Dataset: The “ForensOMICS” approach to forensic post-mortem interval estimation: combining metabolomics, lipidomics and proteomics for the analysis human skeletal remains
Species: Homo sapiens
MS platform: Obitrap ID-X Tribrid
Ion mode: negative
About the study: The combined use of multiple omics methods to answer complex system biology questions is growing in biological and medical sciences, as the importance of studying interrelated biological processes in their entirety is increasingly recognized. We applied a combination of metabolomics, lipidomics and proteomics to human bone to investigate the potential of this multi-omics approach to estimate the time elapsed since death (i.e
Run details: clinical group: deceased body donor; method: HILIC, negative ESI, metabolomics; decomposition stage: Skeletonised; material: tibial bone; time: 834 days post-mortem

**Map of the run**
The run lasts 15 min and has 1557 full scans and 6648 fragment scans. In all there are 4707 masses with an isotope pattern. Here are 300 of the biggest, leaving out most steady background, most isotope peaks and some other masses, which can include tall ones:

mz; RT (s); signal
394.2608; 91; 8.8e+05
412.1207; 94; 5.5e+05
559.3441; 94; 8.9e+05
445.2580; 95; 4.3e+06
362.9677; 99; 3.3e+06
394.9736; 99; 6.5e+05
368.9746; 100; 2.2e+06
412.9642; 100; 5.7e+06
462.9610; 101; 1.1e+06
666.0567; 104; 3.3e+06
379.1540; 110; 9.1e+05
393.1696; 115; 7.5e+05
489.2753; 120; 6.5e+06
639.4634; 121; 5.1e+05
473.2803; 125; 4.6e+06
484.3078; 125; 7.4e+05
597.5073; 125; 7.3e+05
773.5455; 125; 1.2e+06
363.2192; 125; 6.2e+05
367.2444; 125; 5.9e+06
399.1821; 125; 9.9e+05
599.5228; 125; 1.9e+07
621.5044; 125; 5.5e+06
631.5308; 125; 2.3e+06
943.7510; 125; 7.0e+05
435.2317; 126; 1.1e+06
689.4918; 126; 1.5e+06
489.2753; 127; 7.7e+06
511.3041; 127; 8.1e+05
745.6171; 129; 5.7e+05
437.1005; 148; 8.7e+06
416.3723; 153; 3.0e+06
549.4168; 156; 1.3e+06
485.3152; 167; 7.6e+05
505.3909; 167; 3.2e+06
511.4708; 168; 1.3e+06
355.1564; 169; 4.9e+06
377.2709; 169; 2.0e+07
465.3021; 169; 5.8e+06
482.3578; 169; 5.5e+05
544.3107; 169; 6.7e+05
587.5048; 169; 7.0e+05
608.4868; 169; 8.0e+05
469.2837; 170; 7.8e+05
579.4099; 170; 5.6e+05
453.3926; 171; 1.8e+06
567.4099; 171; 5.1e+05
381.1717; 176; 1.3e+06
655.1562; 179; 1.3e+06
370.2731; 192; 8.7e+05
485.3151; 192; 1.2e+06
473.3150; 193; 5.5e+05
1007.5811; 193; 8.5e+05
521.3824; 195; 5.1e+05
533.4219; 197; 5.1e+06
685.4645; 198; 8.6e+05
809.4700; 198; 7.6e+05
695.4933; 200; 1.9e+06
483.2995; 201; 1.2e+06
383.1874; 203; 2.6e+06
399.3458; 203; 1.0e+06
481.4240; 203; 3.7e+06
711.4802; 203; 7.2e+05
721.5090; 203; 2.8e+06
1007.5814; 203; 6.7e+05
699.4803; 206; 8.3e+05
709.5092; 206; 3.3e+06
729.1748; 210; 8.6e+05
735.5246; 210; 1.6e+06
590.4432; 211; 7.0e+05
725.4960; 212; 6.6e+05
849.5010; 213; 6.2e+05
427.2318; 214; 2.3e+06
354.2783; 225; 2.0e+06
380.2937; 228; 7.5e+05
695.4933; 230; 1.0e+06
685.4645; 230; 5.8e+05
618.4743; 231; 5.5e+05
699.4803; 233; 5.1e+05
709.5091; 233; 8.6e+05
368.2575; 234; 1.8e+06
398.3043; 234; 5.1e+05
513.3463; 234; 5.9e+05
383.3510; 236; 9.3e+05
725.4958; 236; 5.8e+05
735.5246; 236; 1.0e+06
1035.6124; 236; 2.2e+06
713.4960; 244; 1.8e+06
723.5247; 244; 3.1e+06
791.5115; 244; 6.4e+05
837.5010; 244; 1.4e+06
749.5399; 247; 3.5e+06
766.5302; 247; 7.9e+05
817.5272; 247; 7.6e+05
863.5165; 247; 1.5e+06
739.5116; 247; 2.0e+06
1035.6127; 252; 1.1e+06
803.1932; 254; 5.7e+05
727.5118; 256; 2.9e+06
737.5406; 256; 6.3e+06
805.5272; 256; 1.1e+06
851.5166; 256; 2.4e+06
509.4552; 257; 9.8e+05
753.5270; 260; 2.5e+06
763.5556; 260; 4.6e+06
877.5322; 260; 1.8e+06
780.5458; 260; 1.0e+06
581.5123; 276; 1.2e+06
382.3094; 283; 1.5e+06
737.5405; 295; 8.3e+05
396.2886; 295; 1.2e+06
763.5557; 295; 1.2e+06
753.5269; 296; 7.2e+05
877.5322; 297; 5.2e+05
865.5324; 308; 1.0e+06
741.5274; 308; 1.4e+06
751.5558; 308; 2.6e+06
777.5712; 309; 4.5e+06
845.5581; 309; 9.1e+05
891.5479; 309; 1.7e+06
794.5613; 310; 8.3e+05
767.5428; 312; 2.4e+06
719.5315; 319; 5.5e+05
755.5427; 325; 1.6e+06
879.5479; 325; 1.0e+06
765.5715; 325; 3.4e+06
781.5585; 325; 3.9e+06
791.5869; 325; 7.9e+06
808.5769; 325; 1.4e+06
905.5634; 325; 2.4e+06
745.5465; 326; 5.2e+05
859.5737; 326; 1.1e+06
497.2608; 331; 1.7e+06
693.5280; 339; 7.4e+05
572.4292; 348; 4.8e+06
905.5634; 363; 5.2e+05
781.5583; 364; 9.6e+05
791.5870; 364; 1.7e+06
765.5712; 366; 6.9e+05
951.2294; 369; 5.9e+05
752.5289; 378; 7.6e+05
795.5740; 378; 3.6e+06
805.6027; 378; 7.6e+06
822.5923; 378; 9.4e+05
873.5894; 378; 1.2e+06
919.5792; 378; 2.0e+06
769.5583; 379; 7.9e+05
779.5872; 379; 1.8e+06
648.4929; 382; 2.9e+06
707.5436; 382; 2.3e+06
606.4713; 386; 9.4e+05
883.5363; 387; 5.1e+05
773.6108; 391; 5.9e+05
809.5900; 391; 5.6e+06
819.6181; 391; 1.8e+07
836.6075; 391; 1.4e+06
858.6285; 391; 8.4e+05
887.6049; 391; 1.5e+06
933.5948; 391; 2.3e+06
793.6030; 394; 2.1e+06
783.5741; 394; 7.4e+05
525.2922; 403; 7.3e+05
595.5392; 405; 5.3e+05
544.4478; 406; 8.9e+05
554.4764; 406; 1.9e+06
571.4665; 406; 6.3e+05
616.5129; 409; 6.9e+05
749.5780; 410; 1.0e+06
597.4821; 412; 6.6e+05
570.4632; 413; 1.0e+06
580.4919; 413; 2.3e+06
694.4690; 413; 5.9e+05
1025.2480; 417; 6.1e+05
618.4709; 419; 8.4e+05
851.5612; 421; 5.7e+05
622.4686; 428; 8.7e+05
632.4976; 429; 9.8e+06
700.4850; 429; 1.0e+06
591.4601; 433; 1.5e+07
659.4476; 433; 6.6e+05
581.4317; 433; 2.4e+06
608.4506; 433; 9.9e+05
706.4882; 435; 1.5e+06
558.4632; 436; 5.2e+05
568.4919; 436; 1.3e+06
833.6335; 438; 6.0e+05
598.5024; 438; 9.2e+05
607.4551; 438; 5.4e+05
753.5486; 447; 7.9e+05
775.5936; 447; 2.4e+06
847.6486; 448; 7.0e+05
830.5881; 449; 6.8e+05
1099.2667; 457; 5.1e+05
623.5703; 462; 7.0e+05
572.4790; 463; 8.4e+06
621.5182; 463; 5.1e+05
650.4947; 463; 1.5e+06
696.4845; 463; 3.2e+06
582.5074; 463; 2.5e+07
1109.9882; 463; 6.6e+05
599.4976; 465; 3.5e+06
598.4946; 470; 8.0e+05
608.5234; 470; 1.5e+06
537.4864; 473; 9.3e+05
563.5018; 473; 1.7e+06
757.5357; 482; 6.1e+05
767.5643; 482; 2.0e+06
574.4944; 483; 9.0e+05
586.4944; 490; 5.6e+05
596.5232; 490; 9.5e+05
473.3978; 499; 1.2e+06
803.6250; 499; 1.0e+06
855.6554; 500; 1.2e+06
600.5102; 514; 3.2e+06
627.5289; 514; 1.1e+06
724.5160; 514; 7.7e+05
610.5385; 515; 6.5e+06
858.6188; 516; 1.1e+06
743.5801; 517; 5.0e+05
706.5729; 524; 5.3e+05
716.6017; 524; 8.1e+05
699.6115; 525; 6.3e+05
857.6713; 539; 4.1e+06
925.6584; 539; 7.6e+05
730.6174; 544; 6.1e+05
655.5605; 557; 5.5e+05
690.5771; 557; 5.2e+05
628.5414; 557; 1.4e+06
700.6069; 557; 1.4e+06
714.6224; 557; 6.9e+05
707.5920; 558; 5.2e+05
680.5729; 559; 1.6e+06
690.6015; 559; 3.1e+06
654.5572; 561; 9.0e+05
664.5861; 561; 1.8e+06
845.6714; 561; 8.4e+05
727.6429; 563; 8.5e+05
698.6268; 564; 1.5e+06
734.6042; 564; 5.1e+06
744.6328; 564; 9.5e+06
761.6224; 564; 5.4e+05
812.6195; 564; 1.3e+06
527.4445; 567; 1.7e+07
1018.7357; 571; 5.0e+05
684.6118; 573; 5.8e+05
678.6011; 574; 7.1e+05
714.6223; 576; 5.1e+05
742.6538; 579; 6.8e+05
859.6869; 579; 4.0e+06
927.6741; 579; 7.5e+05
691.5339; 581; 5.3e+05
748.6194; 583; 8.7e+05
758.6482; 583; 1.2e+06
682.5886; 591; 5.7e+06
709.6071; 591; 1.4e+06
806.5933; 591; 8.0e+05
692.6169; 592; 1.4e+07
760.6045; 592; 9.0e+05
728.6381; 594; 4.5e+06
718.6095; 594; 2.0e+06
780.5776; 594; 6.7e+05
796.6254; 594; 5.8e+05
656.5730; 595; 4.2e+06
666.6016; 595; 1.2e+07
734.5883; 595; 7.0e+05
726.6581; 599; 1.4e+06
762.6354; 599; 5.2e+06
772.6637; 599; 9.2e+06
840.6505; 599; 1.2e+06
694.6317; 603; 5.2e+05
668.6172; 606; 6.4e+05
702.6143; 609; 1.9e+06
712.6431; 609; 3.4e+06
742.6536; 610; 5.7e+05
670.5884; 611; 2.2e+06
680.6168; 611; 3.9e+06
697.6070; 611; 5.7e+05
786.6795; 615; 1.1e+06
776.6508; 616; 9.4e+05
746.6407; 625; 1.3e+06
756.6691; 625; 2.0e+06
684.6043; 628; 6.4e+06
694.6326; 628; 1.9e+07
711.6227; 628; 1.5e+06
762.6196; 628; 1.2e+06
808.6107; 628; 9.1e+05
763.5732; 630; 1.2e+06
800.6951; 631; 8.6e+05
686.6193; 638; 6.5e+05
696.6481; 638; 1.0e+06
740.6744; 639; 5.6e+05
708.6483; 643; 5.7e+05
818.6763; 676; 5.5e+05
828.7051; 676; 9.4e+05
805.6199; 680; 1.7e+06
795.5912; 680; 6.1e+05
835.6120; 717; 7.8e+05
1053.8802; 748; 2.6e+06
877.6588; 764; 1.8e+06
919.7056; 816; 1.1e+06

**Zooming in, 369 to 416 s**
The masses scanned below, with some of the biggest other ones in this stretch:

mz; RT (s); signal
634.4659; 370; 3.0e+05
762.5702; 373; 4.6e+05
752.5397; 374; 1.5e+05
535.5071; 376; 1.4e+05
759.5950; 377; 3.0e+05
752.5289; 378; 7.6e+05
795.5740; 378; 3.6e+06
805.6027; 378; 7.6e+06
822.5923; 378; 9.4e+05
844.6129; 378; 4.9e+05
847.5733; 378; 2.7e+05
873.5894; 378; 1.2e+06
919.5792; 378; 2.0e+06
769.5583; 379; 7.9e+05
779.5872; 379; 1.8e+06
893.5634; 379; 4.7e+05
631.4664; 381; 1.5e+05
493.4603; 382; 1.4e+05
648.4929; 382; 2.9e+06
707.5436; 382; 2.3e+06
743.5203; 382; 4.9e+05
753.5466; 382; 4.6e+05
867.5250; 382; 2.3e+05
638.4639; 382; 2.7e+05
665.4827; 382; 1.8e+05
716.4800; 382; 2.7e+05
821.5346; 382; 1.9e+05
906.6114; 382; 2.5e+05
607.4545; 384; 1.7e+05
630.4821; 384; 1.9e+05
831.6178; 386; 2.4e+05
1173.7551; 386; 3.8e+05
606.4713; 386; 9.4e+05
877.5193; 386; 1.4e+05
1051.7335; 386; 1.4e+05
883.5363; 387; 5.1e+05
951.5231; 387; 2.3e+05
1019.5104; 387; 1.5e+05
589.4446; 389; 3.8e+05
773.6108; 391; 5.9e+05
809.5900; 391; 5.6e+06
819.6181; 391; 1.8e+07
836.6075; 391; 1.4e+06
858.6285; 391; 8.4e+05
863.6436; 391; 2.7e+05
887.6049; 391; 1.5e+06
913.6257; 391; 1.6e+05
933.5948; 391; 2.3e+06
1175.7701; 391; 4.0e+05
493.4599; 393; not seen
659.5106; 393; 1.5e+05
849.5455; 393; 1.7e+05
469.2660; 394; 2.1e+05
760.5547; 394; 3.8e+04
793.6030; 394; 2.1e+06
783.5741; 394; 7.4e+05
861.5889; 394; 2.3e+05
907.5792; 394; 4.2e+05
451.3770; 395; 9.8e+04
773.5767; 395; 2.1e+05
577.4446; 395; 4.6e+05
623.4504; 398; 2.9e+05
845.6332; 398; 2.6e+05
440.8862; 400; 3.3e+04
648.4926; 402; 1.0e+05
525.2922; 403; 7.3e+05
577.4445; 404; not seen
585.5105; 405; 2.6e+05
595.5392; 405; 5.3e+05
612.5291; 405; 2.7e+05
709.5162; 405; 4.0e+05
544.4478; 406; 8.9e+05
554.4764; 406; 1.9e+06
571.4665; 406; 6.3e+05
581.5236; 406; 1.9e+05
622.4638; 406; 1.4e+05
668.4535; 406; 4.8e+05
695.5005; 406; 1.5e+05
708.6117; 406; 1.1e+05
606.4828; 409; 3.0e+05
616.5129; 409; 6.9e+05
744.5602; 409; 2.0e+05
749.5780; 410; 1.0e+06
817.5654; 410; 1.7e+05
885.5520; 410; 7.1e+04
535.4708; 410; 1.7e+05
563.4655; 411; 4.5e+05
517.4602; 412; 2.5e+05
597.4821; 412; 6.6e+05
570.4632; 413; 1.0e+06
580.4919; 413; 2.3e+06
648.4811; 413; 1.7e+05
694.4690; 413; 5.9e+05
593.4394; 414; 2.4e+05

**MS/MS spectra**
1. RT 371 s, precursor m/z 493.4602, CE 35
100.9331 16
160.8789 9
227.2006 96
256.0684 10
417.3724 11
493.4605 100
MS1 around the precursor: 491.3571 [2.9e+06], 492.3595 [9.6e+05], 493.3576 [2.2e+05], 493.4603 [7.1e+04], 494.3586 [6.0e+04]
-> Tentative composition C32H61O3-. Estimated probability 0.62. The spectrum may be mixed.
Peak assignments:
- m/z 227.2006 C14H27O2-
- m/z 493.4605 C32H61O3- (precursor)

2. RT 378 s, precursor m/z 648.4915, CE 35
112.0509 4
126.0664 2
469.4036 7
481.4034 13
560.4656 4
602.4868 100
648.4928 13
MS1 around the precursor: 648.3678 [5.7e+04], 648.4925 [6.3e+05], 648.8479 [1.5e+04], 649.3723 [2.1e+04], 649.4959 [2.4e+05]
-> Ion formula C37H66N3O6-; adduct and structure open. Estimated probability 0.97. Likely class: Prenol lipids. This scan alone may not settle the call.
Peak assignments:
- m/z 112.0509 C4H6N3O-
- m/z 602.4868 C36H64N3O4-
- m/z 648.4928 C37H66N3O6- (precursor)

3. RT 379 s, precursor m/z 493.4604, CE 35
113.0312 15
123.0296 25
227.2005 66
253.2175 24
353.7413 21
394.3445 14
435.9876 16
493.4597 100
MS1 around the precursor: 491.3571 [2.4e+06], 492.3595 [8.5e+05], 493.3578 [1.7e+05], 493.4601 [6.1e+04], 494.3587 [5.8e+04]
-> Likely formula C32H62O3 ([M-H]-, ion C32H61O3-). This scan alone may not settle the call. Estimated probability 0.80. The spectrum may be mixed.
Peak assignments:
- m/z 227.2005 C14H27O2-
- m/z 253.2175 C16H29O2-
- m/z 493.4597 C32H61O3- (precursor)
Chance of each structure for C32H62O3 [M-H]-:
- 14-hydroxytetradecyl (Z)-octadec-9-enoate, CCCCCCCCC=CCCCCCCCC(=O)OCCCCCCCCCCCCCCO: 0.19
- something else: 0.81

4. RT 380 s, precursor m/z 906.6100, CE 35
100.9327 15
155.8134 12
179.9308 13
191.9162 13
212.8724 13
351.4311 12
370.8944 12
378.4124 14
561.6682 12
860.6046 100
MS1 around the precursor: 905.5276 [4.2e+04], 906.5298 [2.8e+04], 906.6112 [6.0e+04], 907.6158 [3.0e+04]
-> Tentative composition C47H88NO15-. This scan alone may not settle the call. Estimated probability 0.70.
Peak assignments:
- m/z 378.4124 C26H52N-
- m/z 860.6046 C46H86NO13-

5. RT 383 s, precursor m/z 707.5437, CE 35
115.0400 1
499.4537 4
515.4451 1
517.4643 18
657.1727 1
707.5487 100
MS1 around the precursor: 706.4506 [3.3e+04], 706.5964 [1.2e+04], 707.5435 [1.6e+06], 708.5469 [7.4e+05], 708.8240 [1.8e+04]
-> Tentative composition C42H75O8-.
Peak assignments:
- m/z 115.0400 C5H7O3-
- m/z 499.4537 C34H59O2-
- m/z 517.4643 C34H61O3-
- m/z 707.5487 C42H75O8- (precursor)

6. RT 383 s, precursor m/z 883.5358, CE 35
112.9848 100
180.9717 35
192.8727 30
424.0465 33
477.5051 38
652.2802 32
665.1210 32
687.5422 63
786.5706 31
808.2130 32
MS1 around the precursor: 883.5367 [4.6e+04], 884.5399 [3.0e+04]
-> Tentative composition C47H80O13P-. This scan alone may not settle the call. Some main peaks are unassigned, so the spectrum may be mixed.

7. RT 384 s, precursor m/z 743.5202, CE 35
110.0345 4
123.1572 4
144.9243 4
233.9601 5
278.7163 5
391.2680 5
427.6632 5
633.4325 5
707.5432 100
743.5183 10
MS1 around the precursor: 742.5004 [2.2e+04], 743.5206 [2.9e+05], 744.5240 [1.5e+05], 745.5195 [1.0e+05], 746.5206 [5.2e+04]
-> Appears at about the same time as scan 5, and the two masses fit one molecule, C42H76O8, as [M-H]- there and [M+Cl]- here. The ion is then C42H76ClO8-.
Peak assignments:
- m/z 391.2680 C20H39O7-
- m/z 707.5432 C42H75O8-
- m/z 743.5183 C42H76ClO8- (precursor)

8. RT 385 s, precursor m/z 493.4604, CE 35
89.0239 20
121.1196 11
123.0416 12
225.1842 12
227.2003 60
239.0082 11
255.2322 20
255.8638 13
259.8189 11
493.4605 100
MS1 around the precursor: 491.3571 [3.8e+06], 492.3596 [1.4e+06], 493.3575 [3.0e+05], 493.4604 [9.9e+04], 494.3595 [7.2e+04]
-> Likely formula C32H62O3 ([M-H]-, ion C32H61O3-). This scan alone may not settle the call. Estimated probability 0.80. The spectrum may be mixed.
Peak assignments:
- m/z 89.0239 C3H5O3-
- m/z 225.1842 C14H25O2-
- m/z 227.2003 C14H27O2-
- m/z 255.2322 C16H31O2-
- m/z 493.4605 C32H61O3- (precursor)
Chance of each structure for C32H62O3 [M-H]-:
- 14-hydroxytetradecyl (Z)-octadec-9-enoate, CCCCCCCCC=CCCCCCCCC(=O)OCCCCCCCCCCCCCCO: 0.19
- something else: 0.81

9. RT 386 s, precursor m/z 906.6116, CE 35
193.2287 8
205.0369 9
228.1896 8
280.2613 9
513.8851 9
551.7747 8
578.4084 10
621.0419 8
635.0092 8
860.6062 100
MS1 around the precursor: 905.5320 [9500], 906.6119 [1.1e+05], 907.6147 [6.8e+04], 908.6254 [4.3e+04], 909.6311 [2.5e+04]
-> Tentative composition C47H88NO15-. This scan alone may not settle the call. Estimated probability 0.70.
Peak assignments:
- m/z 280.2613 C18H34NO-
- m/z 860.6062 C46H86NO13-

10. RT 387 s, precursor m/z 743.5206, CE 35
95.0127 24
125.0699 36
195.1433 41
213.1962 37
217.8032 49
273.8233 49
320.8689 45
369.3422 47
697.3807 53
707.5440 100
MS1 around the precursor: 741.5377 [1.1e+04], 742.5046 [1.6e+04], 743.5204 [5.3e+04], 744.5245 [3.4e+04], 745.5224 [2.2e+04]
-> Appears at about the same time as scan 5, and together they fit one molecule, C42H76O8, as [M-H]- there and [M+Cl]- here. That would make the ion C42H76ClO8-.

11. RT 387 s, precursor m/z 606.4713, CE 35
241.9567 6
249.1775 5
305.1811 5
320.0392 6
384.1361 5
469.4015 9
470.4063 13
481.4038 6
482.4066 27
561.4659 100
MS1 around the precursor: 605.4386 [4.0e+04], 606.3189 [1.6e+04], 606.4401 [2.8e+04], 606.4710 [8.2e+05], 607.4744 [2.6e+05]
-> Ion formula C36H64NO6-; adduct and structure open. This scan alone may not settle the call. Some main peaks are unassigned, so the spectrum may be mixed.

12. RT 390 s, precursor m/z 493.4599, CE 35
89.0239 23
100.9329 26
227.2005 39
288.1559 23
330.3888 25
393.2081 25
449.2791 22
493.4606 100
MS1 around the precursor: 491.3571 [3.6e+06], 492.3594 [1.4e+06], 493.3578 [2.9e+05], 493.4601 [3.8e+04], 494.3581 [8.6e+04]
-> Tentative composition C32H61O3-. This scan alone may not settle the call. The spectrum may be mixed.

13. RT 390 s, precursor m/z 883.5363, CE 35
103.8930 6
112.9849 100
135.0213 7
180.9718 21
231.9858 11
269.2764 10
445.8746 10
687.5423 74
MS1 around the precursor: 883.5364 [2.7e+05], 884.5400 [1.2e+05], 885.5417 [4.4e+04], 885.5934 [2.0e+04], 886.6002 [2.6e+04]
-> Tentative composition C47H80O13P-. This scan alone may not settle the call. Some main peaks are unassigned, so the spectrum may be mixed.

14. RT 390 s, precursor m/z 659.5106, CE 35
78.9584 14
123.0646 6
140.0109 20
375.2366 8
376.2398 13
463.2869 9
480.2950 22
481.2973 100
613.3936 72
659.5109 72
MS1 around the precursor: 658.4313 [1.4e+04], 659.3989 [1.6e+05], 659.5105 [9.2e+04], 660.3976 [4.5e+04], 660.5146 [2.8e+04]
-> Tentative composition C36H72N2O6P-. Some main peaks are unassigned, so the spectrum may be mixed. The spectrum may be mixed.

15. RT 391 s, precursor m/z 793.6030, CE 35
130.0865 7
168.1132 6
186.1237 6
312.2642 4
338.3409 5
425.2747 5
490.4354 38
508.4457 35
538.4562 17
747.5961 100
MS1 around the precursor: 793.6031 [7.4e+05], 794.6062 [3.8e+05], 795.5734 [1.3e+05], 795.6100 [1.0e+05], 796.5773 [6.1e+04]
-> Tentative composition C42H86N2O9P-. This scan alone may not settle the call. Estimated probability 0.73.
Peak assignments:
- m/z 130.0865 C6H12NO2-
- m/z 338.3409 C22H44NO-
- m/z 490.4354 C28H61NO3P-
- m/z 508.4457 C28H63NO4P-
- m/z 538.4562 C29H65NO5P-
- m/z 747.5961 C41H84N2O7P-

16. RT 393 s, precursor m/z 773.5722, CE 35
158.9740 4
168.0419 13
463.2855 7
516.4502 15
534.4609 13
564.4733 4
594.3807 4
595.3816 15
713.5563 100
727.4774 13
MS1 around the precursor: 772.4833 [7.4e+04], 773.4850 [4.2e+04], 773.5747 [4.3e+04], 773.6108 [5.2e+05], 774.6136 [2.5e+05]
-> Likely formula C41H81N2O6P ([M+HCOO]-, ion C42H82N2O8P-). Estimated probability 0.84. Likely class: Sphingolipids. This scan alone may not settle the call. The spectrum may be mixed.
Peak assignments:
- m/z 168.0419 C4H11NO4P-
- m/z 463.2855 C23H44O7P-
- m/z 516.4502 C30H63NO3P-
- m/z 534.4609 C30H65NO4P-
- m/z 564.4733 C31H67NO5P-
- m/z 713.5563 C40H78N2O6P-

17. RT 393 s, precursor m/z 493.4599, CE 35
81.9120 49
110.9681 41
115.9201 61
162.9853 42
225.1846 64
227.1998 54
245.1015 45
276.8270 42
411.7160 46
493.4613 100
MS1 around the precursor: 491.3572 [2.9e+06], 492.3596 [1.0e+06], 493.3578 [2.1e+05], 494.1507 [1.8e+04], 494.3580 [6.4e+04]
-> Tentative composition C32H61O3-. This scan alone may not settle the call. Some main peaks are unassigned, so the spectrum may be mixed.

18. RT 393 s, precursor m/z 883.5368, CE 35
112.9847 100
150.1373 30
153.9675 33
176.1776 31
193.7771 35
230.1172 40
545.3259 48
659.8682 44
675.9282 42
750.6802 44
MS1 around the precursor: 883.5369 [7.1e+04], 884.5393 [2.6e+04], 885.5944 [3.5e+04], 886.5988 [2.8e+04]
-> Tentative composition C47H80O13P-. This scan alone may not settle the call. Some main peaks are unassigned, so the spectrum may be mixed.

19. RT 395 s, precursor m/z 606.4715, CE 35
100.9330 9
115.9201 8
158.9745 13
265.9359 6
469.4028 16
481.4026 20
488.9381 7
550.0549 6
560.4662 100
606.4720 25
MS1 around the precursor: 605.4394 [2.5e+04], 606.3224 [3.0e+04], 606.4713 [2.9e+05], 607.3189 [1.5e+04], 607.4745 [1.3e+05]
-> Tentative composition C34H65NNaO6-. This ion alone may not settle the call. Estimated probability 0.86.
Peak assignments:
- m/z 560.4662 C33H63NNaO4-
- m/z 606.4720 C34H65NNaO6- (precursor)

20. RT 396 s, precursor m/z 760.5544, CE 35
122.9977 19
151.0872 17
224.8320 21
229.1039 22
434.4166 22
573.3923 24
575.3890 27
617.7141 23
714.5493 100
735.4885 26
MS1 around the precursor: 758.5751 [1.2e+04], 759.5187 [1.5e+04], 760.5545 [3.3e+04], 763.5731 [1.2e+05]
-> Ion formula C41H78NO11-; adduct and structure open. This scan alone may not settle the call.

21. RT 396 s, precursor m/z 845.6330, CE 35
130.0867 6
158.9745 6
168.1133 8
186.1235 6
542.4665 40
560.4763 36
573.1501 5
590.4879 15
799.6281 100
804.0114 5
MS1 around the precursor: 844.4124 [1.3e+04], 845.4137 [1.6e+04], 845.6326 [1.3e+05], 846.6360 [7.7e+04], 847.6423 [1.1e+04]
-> Tentative composition C48H85N4O8-. Estimated probability 0.54.
Peak assignments:
- m/z 130.0867 C6H12NO2-
- m/z 168.1133 C8H14N3O-
- m/z 186.1235 C8H16N3O2-
- m/z 542.4665 C34H60N3O2-
- m/z 799.6281 C47H83N4O6-

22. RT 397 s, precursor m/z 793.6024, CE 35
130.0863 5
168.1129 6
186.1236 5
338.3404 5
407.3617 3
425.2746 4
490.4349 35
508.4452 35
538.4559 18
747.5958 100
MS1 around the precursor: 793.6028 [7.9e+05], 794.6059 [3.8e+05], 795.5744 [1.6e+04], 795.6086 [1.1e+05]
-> Tentative composition C42H86N2O9P-. This scan alone may not settle the call. Estimated probability 0.73.
Peak assignments:
- m/z 130.0863 C6H12NO2-
- m/z 338.3404 C22H44NO-
- m/z 490.4349 C28H61NO3P-
- m/z 508.4452 C28H63NO4P-
- m/z 538.4559 C29H65NO5P-
- m/z 747.5958 C41H84N2O7P-

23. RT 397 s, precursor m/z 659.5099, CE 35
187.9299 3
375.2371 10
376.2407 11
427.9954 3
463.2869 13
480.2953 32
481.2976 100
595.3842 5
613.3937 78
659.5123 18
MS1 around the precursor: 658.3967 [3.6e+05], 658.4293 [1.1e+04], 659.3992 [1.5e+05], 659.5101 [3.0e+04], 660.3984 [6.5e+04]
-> Tentative composition C36H72N2O6P-. Some main peaks are unassigned, so the spectrum may be mixed. The spectrum may be mixed.

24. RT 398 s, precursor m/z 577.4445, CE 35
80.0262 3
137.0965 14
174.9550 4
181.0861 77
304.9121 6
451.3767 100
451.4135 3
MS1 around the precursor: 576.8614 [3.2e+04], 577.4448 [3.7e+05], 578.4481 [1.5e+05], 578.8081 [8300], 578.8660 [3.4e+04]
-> Ranked ion formulas (unconfirmed): C35H61O6-, score 0.69. The first would be C35H62O6 as [M-H]-. If C35H61O6-: peaks explained: 451.3767 C28H51O4-, 181.0861 C10H13O3-, 137.0965 C9H13O-.

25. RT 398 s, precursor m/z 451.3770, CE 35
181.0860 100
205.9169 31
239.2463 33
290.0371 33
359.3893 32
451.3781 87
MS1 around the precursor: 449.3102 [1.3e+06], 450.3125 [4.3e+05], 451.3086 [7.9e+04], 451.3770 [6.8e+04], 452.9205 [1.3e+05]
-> Tentative composition C28H51O4-. This scan alone may not settle the call. The spectrum may be mixed.

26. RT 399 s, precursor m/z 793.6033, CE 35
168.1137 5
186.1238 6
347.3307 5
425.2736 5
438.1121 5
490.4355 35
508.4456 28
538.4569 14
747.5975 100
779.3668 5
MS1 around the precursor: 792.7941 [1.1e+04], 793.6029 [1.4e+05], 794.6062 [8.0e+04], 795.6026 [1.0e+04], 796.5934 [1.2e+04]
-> Tentative composition C42H86N2O9P-. This scan alone may not settle the call. Estimated probability 0.73.
Peak assignments:
- m/z 347.3307 C24H43O-
- m/z 490.4355 C28H61NO3P-
- m/z 508.4456 C28H63NO4P-
- m/z 538.4569 C29H65NO5P-
- m/z 747.5975 C41H84N2O7P-

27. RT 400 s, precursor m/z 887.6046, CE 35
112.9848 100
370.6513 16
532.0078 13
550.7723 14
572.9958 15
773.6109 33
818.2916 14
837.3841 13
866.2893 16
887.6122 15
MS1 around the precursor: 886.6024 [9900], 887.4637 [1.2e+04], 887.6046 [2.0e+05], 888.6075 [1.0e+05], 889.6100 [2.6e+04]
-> No confident match or formula.

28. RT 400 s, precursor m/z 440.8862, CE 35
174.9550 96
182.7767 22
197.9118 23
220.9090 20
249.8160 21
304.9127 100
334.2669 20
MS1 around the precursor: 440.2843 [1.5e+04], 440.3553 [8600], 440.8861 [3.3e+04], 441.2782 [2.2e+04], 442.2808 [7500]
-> Likely inorganic or metal-containing ion. Estimated probability 0.65. The spectrum may be mixed.

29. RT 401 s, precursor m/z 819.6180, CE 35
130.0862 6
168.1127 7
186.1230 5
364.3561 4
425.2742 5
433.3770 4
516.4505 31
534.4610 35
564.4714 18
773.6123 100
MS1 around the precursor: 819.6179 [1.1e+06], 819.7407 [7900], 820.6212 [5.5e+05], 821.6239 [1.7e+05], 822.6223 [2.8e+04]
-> Tentative composition C49H85O9-. What was isolated is the M+2 isotope of that ion.

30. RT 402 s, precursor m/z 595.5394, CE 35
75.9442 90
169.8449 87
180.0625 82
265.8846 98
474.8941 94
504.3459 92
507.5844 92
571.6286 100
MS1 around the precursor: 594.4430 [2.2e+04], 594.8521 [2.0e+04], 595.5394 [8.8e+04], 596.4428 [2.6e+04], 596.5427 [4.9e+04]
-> Likely inorganic or metal-containing ion. Estimated probability 0.65.

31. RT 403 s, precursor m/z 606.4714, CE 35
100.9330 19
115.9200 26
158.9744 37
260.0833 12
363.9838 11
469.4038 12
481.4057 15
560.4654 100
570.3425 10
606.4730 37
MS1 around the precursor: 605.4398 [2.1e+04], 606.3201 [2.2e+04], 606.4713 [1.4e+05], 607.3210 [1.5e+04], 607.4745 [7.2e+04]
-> Ion formula C36H64NO6-; adduct and structure open. This scan alone may not settle the call. Estimated probability 0.96.
Peak assignments:
- m/z 469.4038 C32H53O2-
- m/z 481.4057 C33H53O2-
- m/z 560.4654 C35H62NO4-
- m/z 606.4730 C36H64NO6- (precursor)

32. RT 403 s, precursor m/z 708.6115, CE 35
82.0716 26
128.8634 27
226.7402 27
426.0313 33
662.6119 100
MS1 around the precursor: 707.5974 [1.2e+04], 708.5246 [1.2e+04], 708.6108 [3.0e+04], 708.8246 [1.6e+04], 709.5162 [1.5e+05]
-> Tentatively the lipid Cer 42:2;O3 (C42H81NO4, [M+HCOO]-). Some main peaks are unassigned, so the spectrum may be mixed.

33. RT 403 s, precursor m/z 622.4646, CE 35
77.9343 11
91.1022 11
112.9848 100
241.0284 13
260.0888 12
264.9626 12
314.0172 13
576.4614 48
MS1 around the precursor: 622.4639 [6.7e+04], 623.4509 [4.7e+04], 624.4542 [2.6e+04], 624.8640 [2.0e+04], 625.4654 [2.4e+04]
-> Tentative composition C34H65NNaO7-. This ion alone may not settle the call. Estimated probability 0.87.
Peak assignments:
- m/z 112.9848 C2H2NaO4-
- m/z 576.4614 C33H63NNaO5-

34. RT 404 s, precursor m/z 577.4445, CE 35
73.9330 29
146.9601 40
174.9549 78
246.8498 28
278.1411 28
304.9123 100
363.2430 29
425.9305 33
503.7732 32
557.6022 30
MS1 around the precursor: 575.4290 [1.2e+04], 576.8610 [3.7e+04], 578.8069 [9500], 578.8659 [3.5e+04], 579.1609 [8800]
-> Tentative composition C33H62NaO6-. This ion alone may not settle the call. Some main peaks are unassigned, so the spectrum may be mixed.

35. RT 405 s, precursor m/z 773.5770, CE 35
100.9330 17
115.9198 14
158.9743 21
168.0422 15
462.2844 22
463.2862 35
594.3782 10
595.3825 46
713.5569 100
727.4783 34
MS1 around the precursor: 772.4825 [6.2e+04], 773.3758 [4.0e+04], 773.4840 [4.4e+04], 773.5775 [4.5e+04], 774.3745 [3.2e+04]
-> [M+HCOO]- of SM 36:2;O2, C41H81N2O6P. The spectrum may be mixed.

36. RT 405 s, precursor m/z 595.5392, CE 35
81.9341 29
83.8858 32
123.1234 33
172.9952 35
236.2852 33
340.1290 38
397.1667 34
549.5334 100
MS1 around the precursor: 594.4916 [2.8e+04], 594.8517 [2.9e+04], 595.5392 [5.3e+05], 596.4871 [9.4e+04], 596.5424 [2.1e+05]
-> Tentative composition C36H71N2O4-. Some main peaks are unassigned, so the spectrum may be mixed.

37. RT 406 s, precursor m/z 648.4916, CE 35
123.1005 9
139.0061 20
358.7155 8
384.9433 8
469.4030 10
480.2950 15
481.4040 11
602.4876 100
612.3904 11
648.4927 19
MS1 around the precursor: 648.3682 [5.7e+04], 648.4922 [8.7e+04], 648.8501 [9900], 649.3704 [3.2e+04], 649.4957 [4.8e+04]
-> Ion formula C37H66N3O6-; adduct and structure open. Estimated probability 0.97. Likely class: Prenol lipids. This scan alone may not settle the call.
Peak assignments:
- m/z 602.4876 C36H64N3O4-
- m/z 648.4927 C37H66N3O6- (precursor)

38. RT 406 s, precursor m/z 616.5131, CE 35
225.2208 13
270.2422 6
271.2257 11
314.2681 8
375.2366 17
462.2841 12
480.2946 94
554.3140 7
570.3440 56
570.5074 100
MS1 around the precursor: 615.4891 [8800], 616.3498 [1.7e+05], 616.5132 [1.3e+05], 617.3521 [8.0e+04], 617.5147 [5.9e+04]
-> Ion formula C35H70NO7-; adduct and structure open. Some main peaks are unassigned, so the spectrum may be mixed. The spectrum may be mixed.

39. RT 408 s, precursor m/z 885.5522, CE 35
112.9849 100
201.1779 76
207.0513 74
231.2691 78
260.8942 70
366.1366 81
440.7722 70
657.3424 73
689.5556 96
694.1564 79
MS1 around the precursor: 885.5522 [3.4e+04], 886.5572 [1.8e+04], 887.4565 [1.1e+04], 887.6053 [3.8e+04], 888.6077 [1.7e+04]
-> Tentative composition C47H82O13P-. This scan alone may not settle the call. Some main peaks are unassigned, so the spectrum may be mixed.

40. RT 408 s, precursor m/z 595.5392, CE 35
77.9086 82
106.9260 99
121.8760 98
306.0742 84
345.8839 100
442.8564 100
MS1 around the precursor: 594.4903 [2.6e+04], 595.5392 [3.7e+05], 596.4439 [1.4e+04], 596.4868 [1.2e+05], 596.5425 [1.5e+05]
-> Likely inorganic or metal-containing ion. Estimated probability 0.65.

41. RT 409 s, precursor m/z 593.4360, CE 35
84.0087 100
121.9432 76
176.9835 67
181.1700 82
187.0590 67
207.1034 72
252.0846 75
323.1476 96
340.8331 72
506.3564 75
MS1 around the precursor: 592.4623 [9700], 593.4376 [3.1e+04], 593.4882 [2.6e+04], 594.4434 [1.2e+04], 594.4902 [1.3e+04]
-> Tentative composition C35H61O7-. This scan alone may not settle the call. Some main peaks are unassigned, so the spectrum may be mixed.

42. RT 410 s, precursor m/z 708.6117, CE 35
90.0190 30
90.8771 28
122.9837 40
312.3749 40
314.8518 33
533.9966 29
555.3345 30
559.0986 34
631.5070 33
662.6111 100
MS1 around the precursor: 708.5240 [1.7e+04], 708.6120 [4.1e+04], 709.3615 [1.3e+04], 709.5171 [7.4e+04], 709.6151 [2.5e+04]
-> Tentative composition C43H82NO6-. This scan alone may not settle the call. Some main peaks are unassigned, so the spectrum may be mixed.

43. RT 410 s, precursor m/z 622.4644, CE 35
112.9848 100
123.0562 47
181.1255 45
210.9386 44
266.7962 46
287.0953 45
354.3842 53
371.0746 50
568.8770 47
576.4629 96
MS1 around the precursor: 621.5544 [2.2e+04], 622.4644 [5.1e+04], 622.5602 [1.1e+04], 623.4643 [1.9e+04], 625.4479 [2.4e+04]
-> Tentative composition C34H65NNaO7-. This ion alone may not settle the call.

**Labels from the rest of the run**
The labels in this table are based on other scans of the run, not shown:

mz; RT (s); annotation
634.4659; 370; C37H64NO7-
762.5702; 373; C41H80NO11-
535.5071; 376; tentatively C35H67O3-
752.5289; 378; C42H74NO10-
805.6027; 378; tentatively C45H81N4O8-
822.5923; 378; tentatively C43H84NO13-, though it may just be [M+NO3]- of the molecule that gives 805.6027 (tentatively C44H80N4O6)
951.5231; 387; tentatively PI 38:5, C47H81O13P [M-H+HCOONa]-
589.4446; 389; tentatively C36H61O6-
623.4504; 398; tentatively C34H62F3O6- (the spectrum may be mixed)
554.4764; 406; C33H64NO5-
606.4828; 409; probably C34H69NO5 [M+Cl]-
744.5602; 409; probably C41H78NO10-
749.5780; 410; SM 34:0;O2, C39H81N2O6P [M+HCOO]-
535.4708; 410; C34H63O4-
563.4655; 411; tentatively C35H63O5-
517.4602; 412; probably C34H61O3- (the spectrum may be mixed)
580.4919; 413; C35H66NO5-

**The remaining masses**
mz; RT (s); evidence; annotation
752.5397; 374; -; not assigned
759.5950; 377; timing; probably [M-H]- of the molecule that gives 805.6027 (tentatively C44H80N4O6)
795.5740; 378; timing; probably [M+Cl]- of the molecule that gives 805.6027 (tentatively C44H80N4O6)
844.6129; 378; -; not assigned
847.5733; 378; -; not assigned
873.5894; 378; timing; probably [M+HCOO+HCOONa]- of the molecule that gives 805.6027 (tentatively C44H80N4O6)
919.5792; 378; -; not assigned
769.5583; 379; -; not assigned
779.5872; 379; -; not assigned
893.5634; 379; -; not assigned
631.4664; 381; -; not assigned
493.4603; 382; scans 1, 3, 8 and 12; probably C32H62O3 [M-H]- (the spectrum may be mixed)
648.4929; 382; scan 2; probably C37H66N3O6-, which with 638.4639, 665.4827 and 716.4800 fits [M+HCOO]- of C36H65N3O4
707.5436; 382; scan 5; tentatively C42H75O8-, which with 753.5466, 743.5203 and 821.5346 fits [M-H]- of C42H76O8
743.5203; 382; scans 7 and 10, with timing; probably [M+Cl]- of the molecule that gives 707.5436 (tentatively C42H76O8)
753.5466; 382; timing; probably [M+HCOO]- of the molecule that gives 707.5436 (tentatively C42H76O8)
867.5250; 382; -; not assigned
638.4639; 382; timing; probably [M+Cl]- of the molecule that gives 648.4929 (C36H65N3O4)
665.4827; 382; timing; probably [M+NO3]- of the molecule that gives 648.4929 (C36H65N3O4)
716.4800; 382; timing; probably [M+HCOO+HCOONa]- of the molecule that gives 648.4929 (C36H65N3O4)
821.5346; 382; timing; probably [M+CF3COO]- of the molecule that gives 707.5436 (tentatively C42H76O8)
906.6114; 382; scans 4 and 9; tentatively C47H88NO15-
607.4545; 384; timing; probably [M+CF3COO]- of the molecule that gives 493.4603 (C32H62O3)
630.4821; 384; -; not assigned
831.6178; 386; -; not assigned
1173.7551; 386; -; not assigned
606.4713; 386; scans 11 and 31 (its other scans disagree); probably C36H64NO6- (the spectrum may be mixed)
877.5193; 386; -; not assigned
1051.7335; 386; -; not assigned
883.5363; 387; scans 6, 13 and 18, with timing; probably [M-H]- of the molecule that gives 951.5231 (tentatively PI 38:5)
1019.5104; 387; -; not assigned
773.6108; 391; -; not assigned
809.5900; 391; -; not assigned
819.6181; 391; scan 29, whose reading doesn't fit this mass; not assigned
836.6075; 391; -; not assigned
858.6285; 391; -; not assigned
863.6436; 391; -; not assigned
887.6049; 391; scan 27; not assigned
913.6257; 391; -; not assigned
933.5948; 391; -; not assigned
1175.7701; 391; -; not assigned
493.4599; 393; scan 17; tentatively C32H61O3- (the spectrum may be mixed) (not in the survey scan, so doubtful)
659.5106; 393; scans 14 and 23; tentatively C36H72N2O6P- (the spectrum may be mixed)
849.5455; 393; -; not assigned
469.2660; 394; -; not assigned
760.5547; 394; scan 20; probably C41H78NO11-
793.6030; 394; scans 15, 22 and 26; tentatively C42H86N2O9P-, which with 783.5741 and 861.5889 fits [M+HCOO]- of C41H85N2O7P
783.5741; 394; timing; probably [M+Cl]- of the molecule that gives 793.6030 (tentatively C41H85N2O7P)
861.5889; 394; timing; probably [M+HCOO+HCOONa]- of the molecule that gives 793.6030 (tentatively C41H85N2O7P)
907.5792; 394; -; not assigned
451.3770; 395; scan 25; tentatively C28H51O4- (the spectrum may be mixed)
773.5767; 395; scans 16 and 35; likely SM 36:2;O2, C41H81N2O6P [M+HCOO]- (the spectrum may be mixed)
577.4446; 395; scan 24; not assigned
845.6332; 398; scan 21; tentatively C48H85N4O8-
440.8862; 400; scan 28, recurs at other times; probably an inorganic or metal-containing ion (perhaps background, or a peak's tail)
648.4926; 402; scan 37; probably C37H66N3O6-
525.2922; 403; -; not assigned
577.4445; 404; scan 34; tentatively C33H62NaO6- (the spectrum may be mixed) (not in the survey scan, so doubtful)
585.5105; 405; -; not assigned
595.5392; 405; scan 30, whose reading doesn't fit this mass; not assigned
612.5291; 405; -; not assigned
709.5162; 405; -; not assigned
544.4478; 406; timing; probably [M+Cl]- of the molecule that gives 554.4764 (C32H63NO3)
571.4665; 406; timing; probably [M+NO3]- of the molecule that gives 554.4764 (C32H63NO3)
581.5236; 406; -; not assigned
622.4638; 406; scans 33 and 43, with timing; probably [M+HCOO+HCOONa]- of the molecule that gives 554.4764 (C32H63NO3)
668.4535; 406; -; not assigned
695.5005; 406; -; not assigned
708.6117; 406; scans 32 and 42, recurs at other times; tentatively Cer 42:2;O3, C42H81NO4 [M+HCOO]- (the spectrum may be mixed) (perhaps background, or a peak's tail)
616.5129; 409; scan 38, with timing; probably [M+HCOO]- of the molecule that gives 606.4828 (C34H69NO5)
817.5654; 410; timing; probably [M+HCOO+HCOONa]- of the molecule that gives 749.5780 (SM 34:0;O2)
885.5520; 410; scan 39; tentatively C47H82O13P- (the spectrum may be mixed)
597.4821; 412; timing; probably [M+NO3]- of the molecule that gives 580.4919 (C34H65NO3)
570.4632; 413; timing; probably [M+Cl]- of the molecule that gives 580.4919 (C34H65NO3)
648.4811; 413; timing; probably [M+HCOO+HCOONa]- of the molecule that gives 580.4919 (C34H65NO3)
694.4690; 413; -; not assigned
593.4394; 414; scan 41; tentatively C35H61O7- (the spectrum may be mixed)

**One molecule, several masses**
- At 378 s, 4 masses probably come from one molecule, C44H80N4O6: 805.6027 [M+HCOO]-, 759.5950 [M-H]-, 795.5740 [M+Cl]- and 873.5894 [M+HCOO+HCOONa]-.
- At 382 s, 2 masses probably come from one molecule, C32H62O3: 493.4603 [M-H]- and 607.4545 [M+CF3COO]-.
- At 382 s, 4 masses probably come from one molecule, C36H65N3O4: 648.4929 [M+HCOO]-, 638.4639 [M+Cl]-, 665.4827 [M+NO3]- and 716.4800 [M+HCOO+HCOONa]-.
- At 382 s, 4 masses probably come from one molecule, C42H76O8: 707.5436 [M-H]-, 753.5466 [M+HCOO]-, 743.5203 [M+Cl]- and 821.5346 [M+CF3COO]-.
- At 387 s, 2 masses probably come from one molecule, tentatively PI 38:5 (C47H81O13P): 951.5231 [M-H+HCOONa]- and 883.5363 [M-H]-.
- At 394 s, 3 masses probably come from one molecule, C41H85N2O7P: 793.6030 [M+HCOO]-, 783.5741 [M+Cl]- and 861.5889 [M+HCOO+HCOONa]-.
- At 406 s, 4 masses probably come from one molecule, C32H63NO3: 554.4764 [M+HCOO]-, 544.4478 [M+Cl]-, 571.4665 [M+NO3]- and 622.4638 [M+HCOO+HCOONa]-.
- At 409 s, 2 masses probably come from one molecule, C34H69NO5: 606.4828 [M+Cl]- and 616.5129 [M+HCOO]-.
- At 410 s, 2 masses probably come from one molecule, SM 34:0;O2 (C39H81N2O6P): 749.5780 [M+HCOO]- and 817.5654 [M+HCOO+HCOONa]-.
- At 413 s, 4 masses probably come from one molecule, C34H65NO3: 580.4919 [M+HCOO]-, 570.4632 [M+Cl]-, 597.4821 [M+NO3]- and 648.4811 [M+HCOO+HCOONa]-.